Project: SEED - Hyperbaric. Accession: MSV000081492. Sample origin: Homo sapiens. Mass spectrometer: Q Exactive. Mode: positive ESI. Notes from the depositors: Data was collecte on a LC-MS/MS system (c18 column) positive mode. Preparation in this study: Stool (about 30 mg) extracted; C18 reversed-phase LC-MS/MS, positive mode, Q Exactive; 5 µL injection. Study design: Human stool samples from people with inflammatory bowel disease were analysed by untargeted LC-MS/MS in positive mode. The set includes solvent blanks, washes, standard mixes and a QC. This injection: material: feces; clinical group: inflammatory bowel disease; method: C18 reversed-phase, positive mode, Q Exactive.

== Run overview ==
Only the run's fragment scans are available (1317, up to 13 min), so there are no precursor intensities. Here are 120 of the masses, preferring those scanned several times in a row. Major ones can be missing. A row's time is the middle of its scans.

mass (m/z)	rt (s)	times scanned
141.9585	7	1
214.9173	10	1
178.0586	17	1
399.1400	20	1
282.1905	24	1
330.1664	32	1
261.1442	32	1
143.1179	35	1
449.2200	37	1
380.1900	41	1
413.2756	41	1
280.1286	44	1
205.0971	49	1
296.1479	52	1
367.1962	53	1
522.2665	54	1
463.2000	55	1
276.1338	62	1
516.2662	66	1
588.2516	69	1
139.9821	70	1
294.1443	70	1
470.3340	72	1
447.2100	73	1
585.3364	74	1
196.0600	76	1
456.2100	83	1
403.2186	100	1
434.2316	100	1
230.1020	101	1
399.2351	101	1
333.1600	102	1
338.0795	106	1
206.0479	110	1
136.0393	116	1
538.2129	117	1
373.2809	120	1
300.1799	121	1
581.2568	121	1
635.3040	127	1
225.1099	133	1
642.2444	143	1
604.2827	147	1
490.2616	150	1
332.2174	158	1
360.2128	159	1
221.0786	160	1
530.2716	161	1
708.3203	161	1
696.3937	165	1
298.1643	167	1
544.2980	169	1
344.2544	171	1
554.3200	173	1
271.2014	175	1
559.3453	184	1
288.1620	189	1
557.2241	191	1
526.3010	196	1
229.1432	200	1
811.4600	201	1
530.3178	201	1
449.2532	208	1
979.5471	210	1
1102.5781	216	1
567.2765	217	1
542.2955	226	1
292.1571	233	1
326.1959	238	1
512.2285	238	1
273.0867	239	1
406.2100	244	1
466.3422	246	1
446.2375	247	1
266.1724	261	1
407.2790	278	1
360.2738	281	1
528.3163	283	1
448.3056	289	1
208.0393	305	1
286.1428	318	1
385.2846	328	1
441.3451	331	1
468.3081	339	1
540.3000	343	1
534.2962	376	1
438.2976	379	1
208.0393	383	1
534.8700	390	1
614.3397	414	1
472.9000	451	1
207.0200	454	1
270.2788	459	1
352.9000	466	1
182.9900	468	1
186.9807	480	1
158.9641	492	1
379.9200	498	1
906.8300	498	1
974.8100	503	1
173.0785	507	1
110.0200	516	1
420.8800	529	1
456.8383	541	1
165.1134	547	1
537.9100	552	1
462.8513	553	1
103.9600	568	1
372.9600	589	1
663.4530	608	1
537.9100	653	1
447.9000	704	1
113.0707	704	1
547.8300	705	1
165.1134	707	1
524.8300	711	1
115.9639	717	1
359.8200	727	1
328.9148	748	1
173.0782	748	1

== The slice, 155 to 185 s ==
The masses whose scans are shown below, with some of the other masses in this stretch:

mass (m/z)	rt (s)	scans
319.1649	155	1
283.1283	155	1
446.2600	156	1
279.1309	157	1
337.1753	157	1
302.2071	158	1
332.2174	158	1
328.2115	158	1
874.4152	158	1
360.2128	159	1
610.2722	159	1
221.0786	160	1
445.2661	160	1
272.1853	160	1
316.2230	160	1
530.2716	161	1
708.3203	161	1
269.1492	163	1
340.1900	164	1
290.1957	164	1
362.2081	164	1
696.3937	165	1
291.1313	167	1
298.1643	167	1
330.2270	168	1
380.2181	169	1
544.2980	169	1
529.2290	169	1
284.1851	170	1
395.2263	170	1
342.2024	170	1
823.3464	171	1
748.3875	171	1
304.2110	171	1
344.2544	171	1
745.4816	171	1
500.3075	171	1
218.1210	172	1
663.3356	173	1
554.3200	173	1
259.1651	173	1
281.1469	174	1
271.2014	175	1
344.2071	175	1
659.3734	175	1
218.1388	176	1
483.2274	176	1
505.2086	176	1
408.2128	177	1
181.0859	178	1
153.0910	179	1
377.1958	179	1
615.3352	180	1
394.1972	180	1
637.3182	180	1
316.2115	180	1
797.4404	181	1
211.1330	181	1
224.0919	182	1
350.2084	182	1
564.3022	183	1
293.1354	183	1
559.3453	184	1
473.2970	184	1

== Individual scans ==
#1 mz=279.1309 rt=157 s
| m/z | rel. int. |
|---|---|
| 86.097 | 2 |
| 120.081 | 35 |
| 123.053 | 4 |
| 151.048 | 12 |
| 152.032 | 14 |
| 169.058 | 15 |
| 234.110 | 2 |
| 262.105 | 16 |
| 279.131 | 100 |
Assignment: Ion C12H20N2NaO4+, likely [M+Na]+ of C12H20N2O4; structure open. Confidence 0.94. Class: Carboxylic acids and derivatives.
Structure candidates for C12H20N2O4 [M+Na]+, most likely first: 5-amino-2-(hept-2-enoylamino)-5-oxopentanoic acid, CCCCC=CC(=O)NC(CCC(N)=O)C(=O)O (in silico), p=12% | N(2)-[(2E)-3-methylhex-2-enoyl]-glutamine, CCCC(C)=CC(=O)NC(CCC(N)=O)C(=O)O, p=4% | something else, p=84%
Peaks: 86.097: C5H12N+ (loss of C7H8NNaO4) | 120.081: C8H10N+ (loss of C4H10NNaO4) | 123.053: C4H8N2NaO+ (loss of C8H12O3) | 151.048: C5H8N2NaO2+ (loss of C7H12O2) | 152.032: C5H7NNaO3+ (loss of C7H13NO) | 169.058: C5H10N2NaO3+ (loss of C7H10O) | 234.110: C11H17NNaO3+ (loss of CH3NO) | 262.105: C12H17NNaO4+ (loss of NH3) | 279.131: C12H20N2NaO4+ (precursor)

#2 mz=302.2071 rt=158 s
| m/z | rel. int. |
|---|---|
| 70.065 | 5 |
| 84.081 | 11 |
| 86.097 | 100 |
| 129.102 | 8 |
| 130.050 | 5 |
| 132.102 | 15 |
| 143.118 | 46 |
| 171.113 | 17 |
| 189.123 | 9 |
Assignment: Ion C14H28N3O4+, likely [M+H]+ of C14H27N3O4; structure open. Confidence 0.99.
Peaks: 70.065: C4H8N+ | 84.081: C5H10N+ | 86.097: C5H12N+ | 129.102: C6H13N2O+ (loss of C8H15NO3) | 130.050: C5H8NO3+ (loss of C9H20N2O) | 132.102: C6H14NO2+ (loss of C8H14N2O2) | 143.118: C7H15N2O+ (loss of C7H13NO3) | 171.113: C8H15N2O2+ (loss of C6H13NO2) | 189.123: C8H17N2O3+ (loss of C6H11NO)

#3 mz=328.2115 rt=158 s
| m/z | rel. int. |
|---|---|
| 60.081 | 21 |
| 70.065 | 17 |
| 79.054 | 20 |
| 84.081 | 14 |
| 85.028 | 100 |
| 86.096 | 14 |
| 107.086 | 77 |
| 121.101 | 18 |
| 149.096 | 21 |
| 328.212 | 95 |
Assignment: Level 3: CAR 10:2;O | C17H29NO5 | [M+H]+.
Peaks: 60.081: C3H10N+ | 70.065: C4H8N+ | 79.054: C6H7+ | 84.081: C5H10N+ | 85.028: C4H5O2+ | 86.096: C5H12N+ | 107.086: C8H11+ | 121.101: C9H13+ | 149.096: C10H13O+ (loss of C7H17NO4) | 328.212: C17H30NO5+ (precursor)

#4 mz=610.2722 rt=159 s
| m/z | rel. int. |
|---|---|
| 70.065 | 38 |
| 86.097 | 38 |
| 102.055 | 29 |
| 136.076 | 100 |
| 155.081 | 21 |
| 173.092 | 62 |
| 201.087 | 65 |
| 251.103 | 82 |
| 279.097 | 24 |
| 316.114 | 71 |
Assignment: Ion C27H40N5O11+, likely [M+H]+ of C27H39N5O11; structure open. Confidence 0.99. Class: Polypeptides.
Peaks: 70.065: C4H8N+ | 86.097: C5H12N+ | 102.055: C4H8NO2+ | 136.076: C8H10NO+ | 155.081: C7H11N2O2+ | 173.092: C7H13N2O3+ | 201.087: C8H13N2O4+ | 251.103: C12H15N2O4+ | 279.097: C13H15N2O5+ | 316.114: C12H18N3O7+

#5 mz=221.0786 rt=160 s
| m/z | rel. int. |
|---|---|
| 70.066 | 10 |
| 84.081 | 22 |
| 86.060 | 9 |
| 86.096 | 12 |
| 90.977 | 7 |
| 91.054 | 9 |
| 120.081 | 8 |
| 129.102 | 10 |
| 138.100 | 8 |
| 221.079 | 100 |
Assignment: By mass alone: 129.102 C6H13N2O+, 91.054 C7H7+, 86.096 C5H12N+, 86.060 C4H8NO+, 84.081 C5H10N+, 70.066 C4H8N+. Possible markers: 91.054 (benzyl or tropylium), 86.096 (leucine or isoleucine immonium), 84.081 (lysine or pipecolate immonium). No confident formula. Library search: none.

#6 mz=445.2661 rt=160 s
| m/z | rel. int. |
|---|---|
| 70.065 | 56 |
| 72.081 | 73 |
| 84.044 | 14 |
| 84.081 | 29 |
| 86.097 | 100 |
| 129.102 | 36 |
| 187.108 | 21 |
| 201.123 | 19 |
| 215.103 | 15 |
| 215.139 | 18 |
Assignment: Ion C20H37N4O7+, likely [M+H]+ of C20H36N4O7; structure open. Confidence 0.90.
Structure candidates for C20H36N4O7 [M+H]+, most likely first: CCC(C)C(NC(=O)C(C)NC(=O)C(CCC(=O)O)NC(=O)C(N)CC(C)C)C(=O)O (in silico), p=10% | something else, p=90%
Peaks: 70.065: C4H8N+ | 72.081: C4H10N+ | 84.044: C4H6NO+ | 84.081: C5H10N+ | 86.097: C5H12N+ | 129.102: C6H13N2O+ | 187.108: C8H15N2O3+ | 201.123: C9H17N2O3+ | 215.103: C9H15N2O4+ | 215.139: C10H19N2O3+

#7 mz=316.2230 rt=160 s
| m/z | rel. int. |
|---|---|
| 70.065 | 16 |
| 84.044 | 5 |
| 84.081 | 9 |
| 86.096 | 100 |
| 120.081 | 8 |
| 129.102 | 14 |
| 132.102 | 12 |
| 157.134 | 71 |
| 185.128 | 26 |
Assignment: Ion C15H30N3O4+, likely [M+H]+ of C15H29N3O4; structure open. Confidence 0.98.
Structure candidates for C15H29N3O4 [M+H]+, most likely first: Ala-Ile-Ile, CCC(C)C(NC(=O)C(NC(=O)C(C)N)C(C)CC)C(=O)O, p=8% | Ala-Ile-Leu, CCC(C)C(NC(=O)C(C)N)C(=O)NC(CC(C)C)C(=O)O, p=6% | Ala-Leu-Ile, CCC(C)C(NC(=O)C(CC(C)C)NC(=O)C(C)N)C(=O)O, p=5% | Ala-Leu-Leu, CC(C)CC(NC(=O)C(CC(C)C)NC(=O)C(C)N)C(=O)O, p=3% | something else, p=78%
Peaks: 70.065: C4H8N+ | 84.044: C4H6NO+ | 84.081: C5H10N+ | 86.096: C5H12N+ | 120.081: C8H10N+ | 129.102: C6H13N2O+ (loss of C9H17NO3) | 132.102: C6H14NO2+ (loss of C9H16N2O2) | 157.134: C8H17N2O+ (loss of C7H13NO3) | 185.128: C9H17N2O2+ (loss of C6H13NO2)

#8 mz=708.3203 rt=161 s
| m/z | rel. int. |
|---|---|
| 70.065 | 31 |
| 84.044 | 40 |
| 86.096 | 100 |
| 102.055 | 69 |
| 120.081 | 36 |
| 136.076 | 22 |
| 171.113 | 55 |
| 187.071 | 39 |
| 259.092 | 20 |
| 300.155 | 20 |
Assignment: [M+H]+ of C31H45N7O12; a weak lead is CC(C)CC(N)C(=O)NCC(=O)NC(CCC(=O)O)C(=O)NC(CCC(=O)O)C(=O)NC(CC(N)=O)C(=O)NC(Cc1ccccc1)C(=O)O or something close to it. Confidence 0.51.
Peaks: 70.065: C4H8N+ | 84.044: C4H6NO+ | 86.096: C5H12N+ | 102.055: C4H8NO2+ | 120.081: C8H10N+ | 136.076: C8H10NO+ | 171.113: C8H15N2O2+ | 187.071: C7H11N2O4+ | 259.092: C10H15N2O6+ | 300.155: C13H22N3O5+

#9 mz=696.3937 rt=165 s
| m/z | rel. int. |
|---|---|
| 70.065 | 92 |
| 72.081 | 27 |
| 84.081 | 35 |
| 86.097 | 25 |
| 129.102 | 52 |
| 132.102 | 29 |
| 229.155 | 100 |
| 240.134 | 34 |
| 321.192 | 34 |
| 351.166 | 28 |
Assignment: By mass alone: 132.102 C6H14NO2+, 129.102 C6H13N2O+, 86.097 C5H12N+, 84.081 C5H10N+, 72.081 C4H10N+, 70.065 C4H8N+. Possible markers: 86.097 (leucine or isoleucine immonium), 84.081 (lysine or pipecolate immonium), 70.065 (proline immonium). No confident formula. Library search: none.

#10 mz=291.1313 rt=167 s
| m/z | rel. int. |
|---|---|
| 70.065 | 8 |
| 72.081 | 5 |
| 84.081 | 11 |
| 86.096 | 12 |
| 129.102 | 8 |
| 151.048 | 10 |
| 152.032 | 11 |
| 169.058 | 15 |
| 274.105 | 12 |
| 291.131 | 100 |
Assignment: Ion C13H20N2NaO4+, likely [M+Na]+ of C13H20N2O4; structure open. Confidence 0.78. Class: Carboxylic acids and derivatives.
Peaks: 70.065: C4H8N+ | 72.081: C4H10N+ | 84.081: C5H10N+ | 86.096: C5H12N+ | 129.102: C6H13N2O+ (loss of C7H7NaO3) | 151.048: C5H8N2NaO2+ (loss of C8H12O2) | 152.032: C5H7NNaO3+ (loss of C8H13NO) | 169.058: C5H10N2NaO3+ (loss of C8H10O) | 274.105: C13H17NNaO4+ (loss of NH3) | 291.131: C13H20N2NaO4+ (precursor)

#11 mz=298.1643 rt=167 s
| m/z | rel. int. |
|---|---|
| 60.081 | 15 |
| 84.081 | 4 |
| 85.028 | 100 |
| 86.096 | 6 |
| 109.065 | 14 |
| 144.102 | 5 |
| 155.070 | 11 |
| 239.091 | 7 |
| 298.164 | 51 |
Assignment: Composition C15H24NO5+; not identified further. This scan alone may not settle the call. Confidence 0.92.
Peaks: 60.081: C3H10N+ | 84.081: C5H10N+ | 85.028: C4H5O2+ | 86.096: C5H12N+ | 109.065: C7H9O+ (loss of C8H15NO4) | 144.102: C7H14NO2+ (loss of C8H10O3) | 155.070: C8H11O3+ (loss of C7H13NO2) | 239.091: C12H15O5+ (loss of C3H9N) | 298.164: C15H24NO5+ (precursor)

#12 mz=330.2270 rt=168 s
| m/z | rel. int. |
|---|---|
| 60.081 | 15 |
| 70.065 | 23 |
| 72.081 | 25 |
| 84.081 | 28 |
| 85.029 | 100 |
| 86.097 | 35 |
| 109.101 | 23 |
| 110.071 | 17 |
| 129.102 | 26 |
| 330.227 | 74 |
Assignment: [M+H]+ of CAR 10:1;O, C17H31NO5 (rule-based lipid annotation). Only the carbons, unsaturation and extra oxygens of the chain are known.
Peaks: 60.081: C3H10N+ | 70.065: C4H8N+ | 72.081: C4H10N+ | 84.081: C5H10N+ | 85.029: C4H5O2+ | 86.097: C5H12N+ | 109.101: C8H13+ | 330.227: C17H32NO5+ (precursor)

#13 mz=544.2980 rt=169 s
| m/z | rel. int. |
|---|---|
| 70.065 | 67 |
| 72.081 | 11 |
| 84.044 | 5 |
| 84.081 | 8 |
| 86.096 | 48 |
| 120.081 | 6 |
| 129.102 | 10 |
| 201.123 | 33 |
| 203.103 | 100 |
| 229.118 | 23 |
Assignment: Best ion formula, uncertain: C24H42N5O9+. Confidence 0.74.
Peaks: 70.065: C4H8N+ | 72.081: C4H10N+ | 84.044: C4H6NO+ | 84.081: C5H10N+ | 86.096: C5H12N+ | 120.081: C8H10N+ | 129.102: C6H13N2O+ | 201.123: C9H17N2O3+ | 203.103: C8H15N2O4+ | 229.118: C10H17N2O4+

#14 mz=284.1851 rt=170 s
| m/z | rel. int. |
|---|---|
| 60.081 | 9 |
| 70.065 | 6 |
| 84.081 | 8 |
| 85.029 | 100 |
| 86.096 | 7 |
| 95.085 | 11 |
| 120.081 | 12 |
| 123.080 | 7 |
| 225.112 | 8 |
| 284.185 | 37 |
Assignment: Lipid: CAR 8:2 (C15H25NO4, [M+H]+).
Peaks: 60.081: C3H10N+ | 70.065: C4H8N+ | 84.081: C5H10N+ | 85.029: C4H5O2+ (loss of C11H21NO2) | 86.096: C5H12N+ (loss of C10H14O4) | 95.085: C7H11+ (loss of C8H15NO4) | 120.081: C8H10N+ (loss of C7H16O4) | 123.080: C8H11O+ (loss of C7H15NO3) | 225.112: C12H17O4+ (loss of C3H9N) | 284.185: C15H26NO4+ (precursor)

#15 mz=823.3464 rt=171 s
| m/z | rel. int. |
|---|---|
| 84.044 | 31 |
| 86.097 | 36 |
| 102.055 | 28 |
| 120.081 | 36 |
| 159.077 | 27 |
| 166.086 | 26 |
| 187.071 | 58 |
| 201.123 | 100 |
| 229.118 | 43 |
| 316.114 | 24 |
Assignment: Ion C35H51N8O15+, likely [M+H]+ of C35H50N8O15; structure open. Confidence 0.94. Class: Polypeptides.
Structure candidates for C35H50N8O15 [M+H]+, most likely first: CC(C)CC(NC(=O)C(N)CC(=O)O)C(=O)NCC(=O)NC(CCC(=O)O)C(=O)NC(CCC(=O)O)C(=O)NC(CC(N)=O)C(=O)NC(Cc1ccccc1)C(=O)O, p=51% | something else, p=49%
Peaks: 84.044: C4H6NO+ | 86.097: C5H12N+ | 102.055: C4H8NO2+ | 120.081: C8H10N+ | 159.077: C6H11N2O3+ | 166.086: C9H12NO2+ | 187.071: C7H11N2O4+ | 201.123: C9H17N2O3+ | 229.118: C10H17N2O4+ | 316.114: C12H18N3O7+

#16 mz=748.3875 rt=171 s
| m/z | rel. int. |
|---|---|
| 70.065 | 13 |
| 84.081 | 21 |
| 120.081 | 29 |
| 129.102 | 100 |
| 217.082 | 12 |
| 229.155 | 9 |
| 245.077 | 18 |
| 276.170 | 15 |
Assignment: Composition C35H54N7O11+; not identified further. Confidence 0.99. Class: Polypeptides.
Peaks: 70.065: C4H8N+ | 84.081: C5H10N+ | 120.081: C8H10N+ | 129.102: C6H13N2O+ | 217.082: C8H13N2O5+ | 229.155: C11H21N2O3+ | 245.077: C9H13N2O6+ | 276.170: C15H22N3O2+

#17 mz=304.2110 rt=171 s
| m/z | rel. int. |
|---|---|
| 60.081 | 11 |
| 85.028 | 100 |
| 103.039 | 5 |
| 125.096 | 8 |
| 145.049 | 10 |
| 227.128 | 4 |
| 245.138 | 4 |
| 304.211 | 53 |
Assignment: Fragments are those of a acylcarnitine. Mass fits CAR 8:0;O, C15H29NO5, as [M+H]+. The places of the oxygens and of any double bond are not determined.
Peaks: 60.081: C3H10N+ | 85.028: C4H5O2+ | 103.039: C4H7O3+ | 125.096: C8H13O+ (loss of C7H17NO4) | 145.049: C6H9O4+ (loss of C9H21NO) | 227.128: C12H19O4+ | 245.138: C12H21O5+ (loss of C3H9N) | 304.211: C15H30NO5+ (precursor)

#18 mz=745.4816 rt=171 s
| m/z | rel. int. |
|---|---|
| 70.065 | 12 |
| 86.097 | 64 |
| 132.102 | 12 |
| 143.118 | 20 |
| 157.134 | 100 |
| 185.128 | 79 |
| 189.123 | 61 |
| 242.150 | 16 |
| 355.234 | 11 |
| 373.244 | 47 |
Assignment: Best ion formula, uncertain: C34H65N8O10+. Another ion of the same compound would help confirm this. Confidence 0.57.
Peaks: 70.065: C4H8N+ | 86.097: C5H12N+ | 132.102: C6H14NO2+ | 143.118: C7H15N2O+ | 157.134: C8H17N2O+ | 185.128: C9H17N2O2+ | 189.123: C8H17N2O3+ | 242.150: C11H20N3O3+

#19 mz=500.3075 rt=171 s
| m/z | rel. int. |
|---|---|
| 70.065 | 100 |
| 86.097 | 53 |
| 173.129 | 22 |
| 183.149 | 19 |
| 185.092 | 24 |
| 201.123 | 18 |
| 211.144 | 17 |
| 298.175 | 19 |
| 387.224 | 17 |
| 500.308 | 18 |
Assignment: Ion C23H42N5O7+, likely [M+H]+ of C23H41N5O7; structure open. Confidence 0.97. Class: Polypeptides.
Peaks: 70.065: C4H8N+ | 86.097: C5H12N+ | 173.129: C8H17N2O2+ | 183.149: C10H19N2O+ | 185.092: C8H13N2O3+ | 201.123: C9H17N2O3+ | 211.144: C11H19N2O2+ | 298.175: C14H24N3O4+ | 387.224: C17H31N4O6+ (loss of C6H11NO) | 500.308: C23H42N5O7+ (precursor)

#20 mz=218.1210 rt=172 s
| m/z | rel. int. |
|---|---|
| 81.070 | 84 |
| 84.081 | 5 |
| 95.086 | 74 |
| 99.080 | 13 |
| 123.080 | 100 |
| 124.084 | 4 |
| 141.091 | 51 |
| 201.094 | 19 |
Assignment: Best ion formula, uncertain: C10H20NO2S+. Confidence 0.68.
Peaks: 81.070: C6H9+ (loss of C4H11NO2S) | 84.081: C5H10N+ (loss of C5H10O2S) | 95.086: C7H11+ (loss of C3H9NO2S) | 99.080: C6H11O+ (loss of C4H9NOS) | 123.080: C8H11O+ | 141.091: C8H13O2+ (loss of C2H7NS) | 201.094: C10H17O2S+ (loss of NH3)

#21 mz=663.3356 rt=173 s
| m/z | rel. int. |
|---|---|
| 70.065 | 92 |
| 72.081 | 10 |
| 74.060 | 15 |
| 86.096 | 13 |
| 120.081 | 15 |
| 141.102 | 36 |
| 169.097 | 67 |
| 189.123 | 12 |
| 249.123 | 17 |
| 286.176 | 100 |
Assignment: Ion C31H47N6O10+, likely [M+H]+ of C31H46N6O10; structure open. Confidence 0.98. Class: Polypeptides.
Structure candidates for C31H46N6O10 [M+H]+, most likely first: CC(NC(=O)C1CCCN1C(=O)C(NC(=O)C(Cc1ccccc1)NC(=O)C(N)CCC(=O)O)C(C)O)C(=O)NC(C(=O)O)C(C)C (in silico), p=18% | something else, p=82%
Peaks: 70.065: C4H8N+ | 72.081: C4H10N+ | 74.060: C3H8NO+ | 86.096: C5H12N+ | 120.081: C8H10N+ | 141.102: C7H13N2O+ | 169.097: C8H13N2O2+ | 189.123: C8H17N2O3+ | 249.123: C13H17N2O3+ | 286.176: C13H24N3O4+

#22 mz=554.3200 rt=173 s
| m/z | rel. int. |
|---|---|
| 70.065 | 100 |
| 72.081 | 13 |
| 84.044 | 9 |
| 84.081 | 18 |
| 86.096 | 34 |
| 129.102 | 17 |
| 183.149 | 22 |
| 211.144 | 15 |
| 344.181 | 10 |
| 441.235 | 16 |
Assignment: By mass alone: 129.102 C6H13N2O+, 86.096 C5H12N+, 84.081 C5H10N+, 84.044 C4H6NO+, 72.081 C4H10N+, 70.065 C4H8N+. Possible markers: 86.096 (leucine or isoleucine immonium), 84.081 (lysine or pipecolate immonium), 70.065 (proline immonium). Tentative formulas, best first: C29H45N3NaO6+ 0.09. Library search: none.

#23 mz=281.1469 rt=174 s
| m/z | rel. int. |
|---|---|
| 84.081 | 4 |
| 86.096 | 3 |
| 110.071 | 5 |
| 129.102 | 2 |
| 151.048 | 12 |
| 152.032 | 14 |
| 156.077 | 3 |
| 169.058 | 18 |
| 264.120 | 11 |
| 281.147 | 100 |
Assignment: Likely Gln-C7:0, CCCCCCC(=O)NC(CCC(N)=O)C(=O)O or a close isomer (C12H22N2O4, [M+Na]+). Confidence 0.90. Class: Carboxylic acids and derivatives.
Structure candidates for C12H22N2O4 [M+Na]+, most likely first: Gln-C7:0, CCCCCCC(=O)NC(CCC(N)=O)C(=O)O, p=36% | something else, p=64%
Peaks: 84.081: C5H10N+ (loss of C7H12NNaO4) | 86.096: C5H12N+ (loss of C7H10NNaO4) | 129.102: C6H13N2O+ (loss of C6H9NaO3) | 151.048: C5H8N2NaO2+ (loss of C7H14O2) | 152.032: C5H7NNaO3+ (loss of C7H15NO) | 169.058: C5H10N2NaO3+ (loss of C7H12O) | 264.120: C12H19NNaO4+ (loss of NH3) | 281.147: C12H22N2NaO4+ (precursor)

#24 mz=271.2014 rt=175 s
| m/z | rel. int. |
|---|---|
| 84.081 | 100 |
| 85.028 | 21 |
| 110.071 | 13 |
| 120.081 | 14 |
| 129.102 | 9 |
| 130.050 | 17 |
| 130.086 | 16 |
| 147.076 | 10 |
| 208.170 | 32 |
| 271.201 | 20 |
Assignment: Best ion formula, uncertain: C14H27N2O3+. Confidence 0.51.
Peaks: 84.081: C5H10N+ (loss of C9H17NO3) | 85.028: C4H5O2+ (loss of C10H22N2O) | 120.081: C8H10N+ | 129.102: C6H13N2O+ (loss of C8H14O2) | 130.050: C5H8NO3+ (loss of C9H19N) | 130.086: C6H12NO2+ (loss of C8H15NO) | 147.076: C5H11N2O3+ (loss of C9H16) | 208.170: C13H22NO+ (loss of CH5NO2) | 271.201: C14H27N2O3+ (precursor)

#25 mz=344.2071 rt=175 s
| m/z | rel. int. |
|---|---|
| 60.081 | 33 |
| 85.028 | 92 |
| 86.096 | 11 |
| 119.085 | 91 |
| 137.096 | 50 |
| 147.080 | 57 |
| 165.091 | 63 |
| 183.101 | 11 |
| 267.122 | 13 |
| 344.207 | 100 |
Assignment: Fragments are those of a acylcarnitine. Mass fits CAR 10:2;O2, C17H29NO6, as [M+H]+.
Peaks: 60.081: C3H10N+ | 85.028: C4H5O2+ | 86.096: C5H12N+ | 119.085: C9H11+ | 137.096: C9H13O+ | 147.080: C10H11O+ | 165.091: C10H13O2+ (loss of C7H17NO4) | 183.101: C10H15O3+ (loss of C7H15NO3) | 267.122: C14H19O5+ | 344.207: C17H30NO6+ (precursor)

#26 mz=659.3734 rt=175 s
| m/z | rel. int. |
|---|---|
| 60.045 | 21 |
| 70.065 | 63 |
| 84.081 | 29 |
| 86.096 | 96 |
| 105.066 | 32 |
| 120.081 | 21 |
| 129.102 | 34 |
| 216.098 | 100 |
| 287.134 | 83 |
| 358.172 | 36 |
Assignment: By mass alone: 129.102 C6H13N2O+, 120.081 C8H10N+, 105.066 C3H9N2O2+, 86.096 C5H12N+, 84.081 C5H10N+, 70.065 C4H8N+, 60.045 C2H6NO+. Possible markers: 120.081 (phenylalanine immonium), 86.096 (leucine or isoleucine immonium), 84.081 (lysine or pipecolate immonium). No confident formula. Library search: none.

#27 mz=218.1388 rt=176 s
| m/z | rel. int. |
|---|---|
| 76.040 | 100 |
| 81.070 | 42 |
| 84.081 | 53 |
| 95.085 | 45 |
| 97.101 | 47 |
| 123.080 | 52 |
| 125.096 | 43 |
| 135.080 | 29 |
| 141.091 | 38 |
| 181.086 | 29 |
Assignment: Composition C10H20NO4+; not identified further. Confidence 0.97.
Peaks: 76.040: C2H6NO2+ (loss of C8H14O2) | 81.070: C6H9+ (loss of C4H11NO4) | 84.081: C5H10N+ (loss of C5H10O4) | 95.085: C7H11+ (loss of C3H9NO4) | 97.101: C7H13+ (loss of C3H7NO4) | 123.080: C8H11O+ | 125.096: C8H13O+ (loss of C2H7NO3) | 135.080: C9H11O+ | 141.091: C8H13O2+ (loss of C2H7NO2)

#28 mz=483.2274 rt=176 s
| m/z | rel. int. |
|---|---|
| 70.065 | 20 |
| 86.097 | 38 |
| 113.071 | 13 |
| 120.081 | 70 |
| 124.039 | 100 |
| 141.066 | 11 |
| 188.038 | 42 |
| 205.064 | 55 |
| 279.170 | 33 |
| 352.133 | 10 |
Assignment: Ion C22H35N4O6S+, likely [M+H]+ of C22H34N4O6S; structure open. Confidence 0.97. Class: Polypeptides.
Peaks: 70.065: C4H8N+ | 86.097: C5H12N+ | 113.071: C5H9N2O+ | 120.081: C8H10N+ | 124.039: C6H6NO2+ | 141.066: C6H9N2O2+ | 188.038: C7H10NO3S+ | 279.170: C15H23N2O3+ | 352.133: C16H22N3O4S+ (loss of C6H13NO2)

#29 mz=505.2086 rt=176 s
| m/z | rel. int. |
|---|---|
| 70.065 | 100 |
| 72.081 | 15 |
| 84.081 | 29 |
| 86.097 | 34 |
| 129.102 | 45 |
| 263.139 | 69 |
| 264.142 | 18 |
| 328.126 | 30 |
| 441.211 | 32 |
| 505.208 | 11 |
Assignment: Elutes with scan 28, and together they fit one molecule, C22H34N4O6S, as [M+H]+ there and [M+Na]+ here. So this ion is probably C22H34N4NaO6S+.
Peaks: 70.065: C4H8N+ | 72.081: C4H10N+ | 84.081: C5H10N+ | 86.097: C5H12N+ | 129.102: C6H13N2O+ | 263.139: C14H19N2O3+ | 328.126: C15H19N3NaO4+ (loss of C7H15NO2S) | 441.211: C21H30N4NaO5+ (loss of CH4OS) | 505.208: C22H34N4NaO6S+ (precursor)

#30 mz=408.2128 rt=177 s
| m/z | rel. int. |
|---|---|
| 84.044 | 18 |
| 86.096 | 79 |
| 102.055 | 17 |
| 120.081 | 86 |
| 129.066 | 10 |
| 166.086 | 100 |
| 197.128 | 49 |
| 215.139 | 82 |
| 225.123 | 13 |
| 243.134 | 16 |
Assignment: [M+H]+ of C20H29N3O6; a weak lead is Glu-Ile-Phe, CCC(C)C(NC(=O)C(N)CCC(=O)O)C(=O)NC(Cc1ccccc1)C(=O)O or something close to it. Confidence 0.53. Class: Polypeptides.
Peaks: 84.044: C4H6NO+ | 86.096: C5H12N+ | 102.055: C4H8NO2+ | 120.081: C8H10N+ | 129.066: C5H9N2O2+ | 166.086: C9H12NO2+ | 197.128: C10H17N2O2+ | 215.139: C10H19N2O3+ (loss of C10H11NO3) | 225.123: C11H17N2O3+ (loss of C9H13NO3) | 243.134: C11H19N2O4+ (loss of C9H11NO2)

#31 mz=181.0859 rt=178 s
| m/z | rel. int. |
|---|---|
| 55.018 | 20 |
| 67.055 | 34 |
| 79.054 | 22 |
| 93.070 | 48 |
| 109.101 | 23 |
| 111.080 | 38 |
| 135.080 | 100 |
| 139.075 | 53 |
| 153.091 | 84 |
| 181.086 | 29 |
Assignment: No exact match. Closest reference: a known compound, CC1(C)C2CCC1(C(=O)O)C(=O)C2 ([M+H-H2O]+ 165.0910), shifted by +15.9949 (+O). That gives C10H13O3+. The scaffold is a hypothesis.
Peaks: 55.018: C3H3O+ (loss of C7H10O2) | 67.055: C5H7+ (loss of C5H6O3) | 79.054: C6H7+ (loss of C4H6O3) | 93.070: C7H9+ (loss of C3H4O3) | 109.101: C8H13+ (loss of C2O3) | 111.080: C7H11O+ (loss of C3H2O2) | 135.080: C9H11O+ (loss of CH2O2) | 139.075: C8H11O2+ (loss of C2H2O) | 153.091: C9H13O2+ (loss of CO) | 181.086: C10H13O3+ (precursor)

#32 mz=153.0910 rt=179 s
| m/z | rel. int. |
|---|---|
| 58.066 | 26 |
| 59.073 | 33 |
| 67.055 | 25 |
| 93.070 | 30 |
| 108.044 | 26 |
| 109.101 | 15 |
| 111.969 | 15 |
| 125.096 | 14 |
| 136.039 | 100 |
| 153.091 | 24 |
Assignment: Composition C9H13O2+; not identified further.

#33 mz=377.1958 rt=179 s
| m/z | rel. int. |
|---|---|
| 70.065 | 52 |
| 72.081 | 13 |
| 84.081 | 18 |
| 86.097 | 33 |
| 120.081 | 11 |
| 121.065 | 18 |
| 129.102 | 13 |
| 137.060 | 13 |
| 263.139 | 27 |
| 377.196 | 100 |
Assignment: By mass alone: 129.102 C6H13N2O+, 121.065 C8H9O+, 120.081 C8H10N+, 86.097 C5H12N+, 84.081 C5H10N+, 72.081 C4H10N+, 70.065 C4H8N+. Possible markers: 120.081 (phenylalanine immonium), 86.097 (leucine or isoleucine immonium), 84.081 (lysine or pipecolate immonium). No confident formula. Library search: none.

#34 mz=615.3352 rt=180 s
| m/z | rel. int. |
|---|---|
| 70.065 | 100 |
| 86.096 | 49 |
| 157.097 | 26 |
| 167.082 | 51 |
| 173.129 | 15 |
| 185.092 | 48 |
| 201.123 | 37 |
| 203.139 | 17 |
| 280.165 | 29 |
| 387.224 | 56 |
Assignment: Ion C27H47N6O10+, likely [M+H]+ of C27H46N6O10; structure open. Confidence 1.00. Class: Polypeptides.
Peaks: 70.065: C4H8N+ | 86.096: C5H12N+ | 157.097: C7H13N2O2+ | 167.082: C8H11N2O2+ | 173.129: C8H17N2O2+ | 185.092: C8H13N2O3+ | 201.123: C9H17N2O3+ | 203.139: C9H19N2O3+ | 280.165: C14H22N3O3+

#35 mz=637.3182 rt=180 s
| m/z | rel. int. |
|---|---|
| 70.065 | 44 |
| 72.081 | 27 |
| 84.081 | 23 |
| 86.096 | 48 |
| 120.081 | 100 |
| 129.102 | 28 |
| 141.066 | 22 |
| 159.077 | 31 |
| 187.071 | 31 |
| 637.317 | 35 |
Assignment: Elutes with scan 34, and together they fit one molecule, C27H46N6O10, as [M+H]+ there and [M+Na]+ here. That would make the ion C27H46N6NaO10+.
Peaks: 70.065: C4H8N+ | 72.081: C4H10N+ | 84.081: C5H10N+ | 86.096: C5H12N+ | 120.081: C8H10N+ | 129.102: C6H13N2O+ | 141.066: C6H9N2O2+ | 159.077: C6H11N2O3+ | 187.071: C7H11N2O4+ | 637.317: C27H46N6NaO10+ (precursor)

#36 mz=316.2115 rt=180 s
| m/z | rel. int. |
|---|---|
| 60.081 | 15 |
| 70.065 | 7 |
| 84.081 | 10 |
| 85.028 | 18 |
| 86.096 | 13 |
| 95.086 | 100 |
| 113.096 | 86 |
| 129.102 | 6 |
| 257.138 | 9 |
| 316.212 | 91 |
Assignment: Ion C16H30NO5+, likely [M+H]+ of C16H29NO5; structure open. Confidence 0.89.
Peaks: 60.081: C3H10N+ | 70.065: C4H8N+ | 84.081: C5H10N+ | 85.028: C4H5O2+ | 86.096: C5H12N+ | 95.086: C7H11+ | 113.096: C7H13O+ | 257.138: C13H21O5+ (loss of C3H9N) | 316.212: C16H30NO5+ (precursor)

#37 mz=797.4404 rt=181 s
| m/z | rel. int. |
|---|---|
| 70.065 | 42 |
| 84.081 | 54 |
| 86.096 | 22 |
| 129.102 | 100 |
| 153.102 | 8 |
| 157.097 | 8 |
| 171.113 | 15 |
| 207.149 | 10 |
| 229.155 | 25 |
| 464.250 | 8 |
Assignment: By mass alone: 171.113 C8H15N2O2+, 153.102 C8H13N2O+, 129.102 C6H13N2O+, 86.096 C5H12N+, 84.081 C5H10N+, 70.065 C4H8N+. Possible markers: 86.096 (leucine or isoleucine immonium), 84.081 (lysine or pipecolate immonium), 70.065 (proline immonium). No confident formula. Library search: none.

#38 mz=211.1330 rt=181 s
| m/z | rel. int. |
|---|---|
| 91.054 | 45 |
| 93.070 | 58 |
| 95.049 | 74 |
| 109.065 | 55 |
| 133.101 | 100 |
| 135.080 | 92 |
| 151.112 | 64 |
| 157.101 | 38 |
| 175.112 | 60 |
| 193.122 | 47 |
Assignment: Neutral losses: H2O to 193.122, 2 H2O to 175.112, 3 H2O to 157.101, C2H4O2 to 151.112. By mass alone: 151.112 C10H15O+, 135.080 C9H11O+, 133.101 C10H13+, 109.065 C7H9O+, 95.049 C6H7O+, 93.070 C7H9+, 91.054 C7H7+. Possible markers: 91.054 (benzyl or tropylium). No confident formula. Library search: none.

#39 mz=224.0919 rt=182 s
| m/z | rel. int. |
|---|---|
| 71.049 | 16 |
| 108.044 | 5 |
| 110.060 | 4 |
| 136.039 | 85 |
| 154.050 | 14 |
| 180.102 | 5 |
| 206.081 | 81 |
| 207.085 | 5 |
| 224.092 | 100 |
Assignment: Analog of N-Acetyl Mesalazine (CC(=O)Nc1ccc(O)c(C(=O)O)c1); mass difference +28.0313, +C2H4. That gives C11H13NO4 ([M+H]+).
Peaks: 108.044: C6H6NO+ (loss of C5H8O3) | 136.039: C7H6NO2+ (loss of C4H8O2) | 154.050: C7H8NO3+ (loss of C4H6O) | 180.102: C10H14NO2+ (loss of CO2) | 206.081: C11H12NO3+ (loss of H2O) | 224.092: C11H14NO4+ (precursor)

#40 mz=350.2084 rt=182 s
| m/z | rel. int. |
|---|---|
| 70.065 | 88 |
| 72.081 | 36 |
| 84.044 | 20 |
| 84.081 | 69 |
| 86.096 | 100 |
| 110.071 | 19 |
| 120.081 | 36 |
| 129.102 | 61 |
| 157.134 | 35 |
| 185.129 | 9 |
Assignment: Ion C18H28N3O4+, likely [M+H]+ of C18H27N3O4; structure open. This scan alone may not settle the call. Confidence 0.77.
Structure candidates for C18H27N3O4 [M+H]+, most likely first: Ala-Ile-Phe, CCC(C)C(NC(=O)C(C)N)C(=O)NC(Cc1ccccc1)C(=O)O, p=6% | Leu-Ala-Phe, CC(C)CC(N)C(=O)NC(C)C(=O)NC(Cc1ccccc1)C(=O)O, p=4% | something else, p=90%
Peaks: 70.065: C4H8N+ | 72.081: C4H10N+ | 84.044: C4H6NO+ | 84.081: C5H10N+ | 86.096: C5H12N+ | 110.071: C5H8N3+ | 120.081: C8H10N+ | 129.102: C6H13N2O+ | 157.134: C8H17N2O+ (loss of C10H11NO3) | 185.129: C9H17N2O2+ (loss of C9H11NO2)

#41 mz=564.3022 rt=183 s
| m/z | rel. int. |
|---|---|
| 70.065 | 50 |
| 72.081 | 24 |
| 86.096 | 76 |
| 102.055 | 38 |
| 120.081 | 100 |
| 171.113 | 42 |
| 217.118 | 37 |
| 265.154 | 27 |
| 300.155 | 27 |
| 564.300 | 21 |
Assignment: Best ion formula, uncertain: C25H43N5NaO8+. Another ion of the same compound would help confirm this. Confidence 0.77.
Peaks: 70.065: C4H8N+ | 72.081: C4H10N+ | 86.096: C5H12N+ | 102.055: C4H8NO2+ | 120.081: C8H10N+ | 171.113: C8H15N2O2+ | 217.118: C9H17N2O4+ | 265.154: C14H21N2O3+ | 564.300: C25H43N5NaO8+ (precursor)

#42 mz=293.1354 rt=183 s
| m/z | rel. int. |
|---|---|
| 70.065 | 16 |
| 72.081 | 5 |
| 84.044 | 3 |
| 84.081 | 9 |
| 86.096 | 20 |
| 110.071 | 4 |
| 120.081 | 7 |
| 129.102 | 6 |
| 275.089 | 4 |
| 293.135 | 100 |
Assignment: Tentative formulas, best first: C12H17N6O3+ 0.86. Top candidate: [M+H]+ of C12H16N6O3. If C12H17N6O3+: assigned product ions: 129.102 C6H13N2O+, 120.081 C8H10N+, 110.071 C5H8N3+, 86.096 C5H12N+, 84.081 C5H10N+, 84.044 C4H6NO+, 72.081 C4H10N+, 70.065 C4H8N+. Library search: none.

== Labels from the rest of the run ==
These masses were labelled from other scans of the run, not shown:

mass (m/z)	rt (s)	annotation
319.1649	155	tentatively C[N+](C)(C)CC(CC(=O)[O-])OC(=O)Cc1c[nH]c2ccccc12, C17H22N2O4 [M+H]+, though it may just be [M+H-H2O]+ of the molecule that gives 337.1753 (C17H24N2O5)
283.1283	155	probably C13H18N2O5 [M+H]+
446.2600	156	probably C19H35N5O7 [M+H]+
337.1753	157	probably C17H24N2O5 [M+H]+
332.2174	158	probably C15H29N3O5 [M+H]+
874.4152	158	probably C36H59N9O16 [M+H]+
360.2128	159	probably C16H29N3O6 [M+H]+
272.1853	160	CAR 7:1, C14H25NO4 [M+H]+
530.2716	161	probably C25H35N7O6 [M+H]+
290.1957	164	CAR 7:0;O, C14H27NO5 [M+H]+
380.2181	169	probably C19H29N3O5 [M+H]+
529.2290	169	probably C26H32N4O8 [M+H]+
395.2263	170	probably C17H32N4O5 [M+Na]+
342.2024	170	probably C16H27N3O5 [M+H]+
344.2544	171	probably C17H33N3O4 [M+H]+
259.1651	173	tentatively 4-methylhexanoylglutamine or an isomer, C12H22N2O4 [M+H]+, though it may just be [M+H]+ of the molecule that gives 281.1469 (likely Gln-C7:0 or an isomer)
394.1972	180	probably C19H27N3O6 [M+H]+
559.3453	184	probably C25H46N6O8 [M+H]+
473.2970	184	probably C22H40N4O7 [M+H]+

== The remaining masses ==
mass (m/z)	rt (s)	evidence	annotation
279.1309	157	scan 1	probably C12H20N2O4 [M+Na]+
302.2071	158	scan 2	probably C14H27N3O4 [M+H]+
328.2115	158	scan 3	CAR 10:2;O, C17H29NO5 [M+H]+
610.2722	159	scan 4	probably C27H39N5O11 [M+H]+
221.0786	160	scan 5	not assigned
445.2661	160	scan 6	probably C20H36N4O7 [M+H]+
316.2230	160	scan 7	probably C15H29N3O4 [M+H]+
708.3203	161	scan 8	tentatively CC(C)CC(N)C(=O)NCC(=O)NC(CCC(=O)O)C(=O)NC(CCC(=O)O)C(=O)NC(CC(N)=O)C(=O)NC(Cc1ccccc1)C(=O)O or an isomer, C31H45N7O12 [M+H]+
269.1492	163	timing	probably [M+H]+ of the molecule that gives 291.1313 (C13H20N2O4)
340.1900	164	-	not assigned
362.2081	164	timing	probably [M+H-H2O]+ of the molecule that gives 380.2181 (C19H29N3O5)
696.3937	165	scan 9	not assigned
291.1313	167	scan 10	probably C13H20N2O4 [M+Na]+
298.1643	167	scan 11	probably C15H24NO5+
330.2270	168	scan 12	CAR 10:1;O, C17H31NO5 [M+H]+
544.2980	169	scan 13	tentatively C24H42N5O9+
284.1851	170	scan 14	CAR 8:2, C15H25NO4 [M+H]+
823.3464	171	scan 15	probably C35H50N8O15 [M+H]+
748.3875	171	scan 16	C35H54N7O11+
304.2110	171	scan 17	CAR 8:0;O, C15H29NO5 [M+H]+
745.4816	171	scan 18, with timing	probably [2M+H]+ of the molecule that gives 395.2263 (C17H32N4O5)
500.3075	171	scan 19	probably C23H41N5O7 [M+H]+
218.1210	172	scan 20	tentatively C10H20NO2S+
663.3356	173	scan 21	probably C31H46N6O10 [M+H]+
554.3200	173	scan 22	not assigned
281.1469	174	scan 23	likely Gln-C7:0 or an isomer, C12H22N2O4 [M+Na]+
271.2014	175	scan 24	tentatively C14H27N2O3+
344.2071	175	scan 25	CAR 10:2;O2, C17H29NO6 [M+H]+
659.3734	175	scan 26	not assigned
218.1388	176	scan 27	C10H20NO4+
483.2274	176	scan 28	probably C22H34N4O6S [M+H]+
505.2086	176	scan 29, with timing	probably [M+Na]+ of the molecule that gives 483.2274 (C22H34N4O6S)
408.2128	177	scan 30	tentatively Glu-Ile-Phe or an isomer, C20H29N3O6 [M+H]+
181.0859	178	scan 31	C10H13O3+
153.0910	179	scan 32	probably C9H13O2+
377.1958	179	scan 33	not assigned
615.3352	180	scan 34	probably C27H46N6O10 [M+H]+
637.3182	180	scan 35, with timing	probably [M+Na]+ of the molecule that gives 615.3352 (C27H46N6O10)
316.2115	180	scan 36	probably C16H29NO5 [M+H]+
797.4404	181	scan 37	not assigned
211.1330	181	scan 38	not assigned
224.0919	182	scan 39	probably C11H13NO4 [M+H]+
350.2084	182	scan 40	probably C18H27N3O4 [M+H]+
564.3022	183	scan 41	tentatively C25H43N5NaO8+
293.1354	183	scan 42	not assigned

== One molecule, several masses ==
- At 167 s, 2 masses probably come from one molecule, C13H20N2O4: 291.1313 [M+Na]+ and 269.1492 [M+H]+.
- At 169 s, 2 masses probably come from one molecule, C19H29N3O5: 380.2181 [M+H]+ and 362.2081 [M+H-H2O]+.
- At 170 s, 2 masses probably come from one molecule, C17H32N4O5: 395.2263 [M+Na]+ and 745.4816 [2M+H]+.
- At 176 s, 2 masses probably come from one molecule, C22H34N4O6S: 483.2274 [M+H]+ and 505.2086 [M+Na]+.
- At 180 s, 2 masses probably come from one molecule, C27H46N6O10: 615.3352 [M+H]+ and 637.3182 [M+Na]+.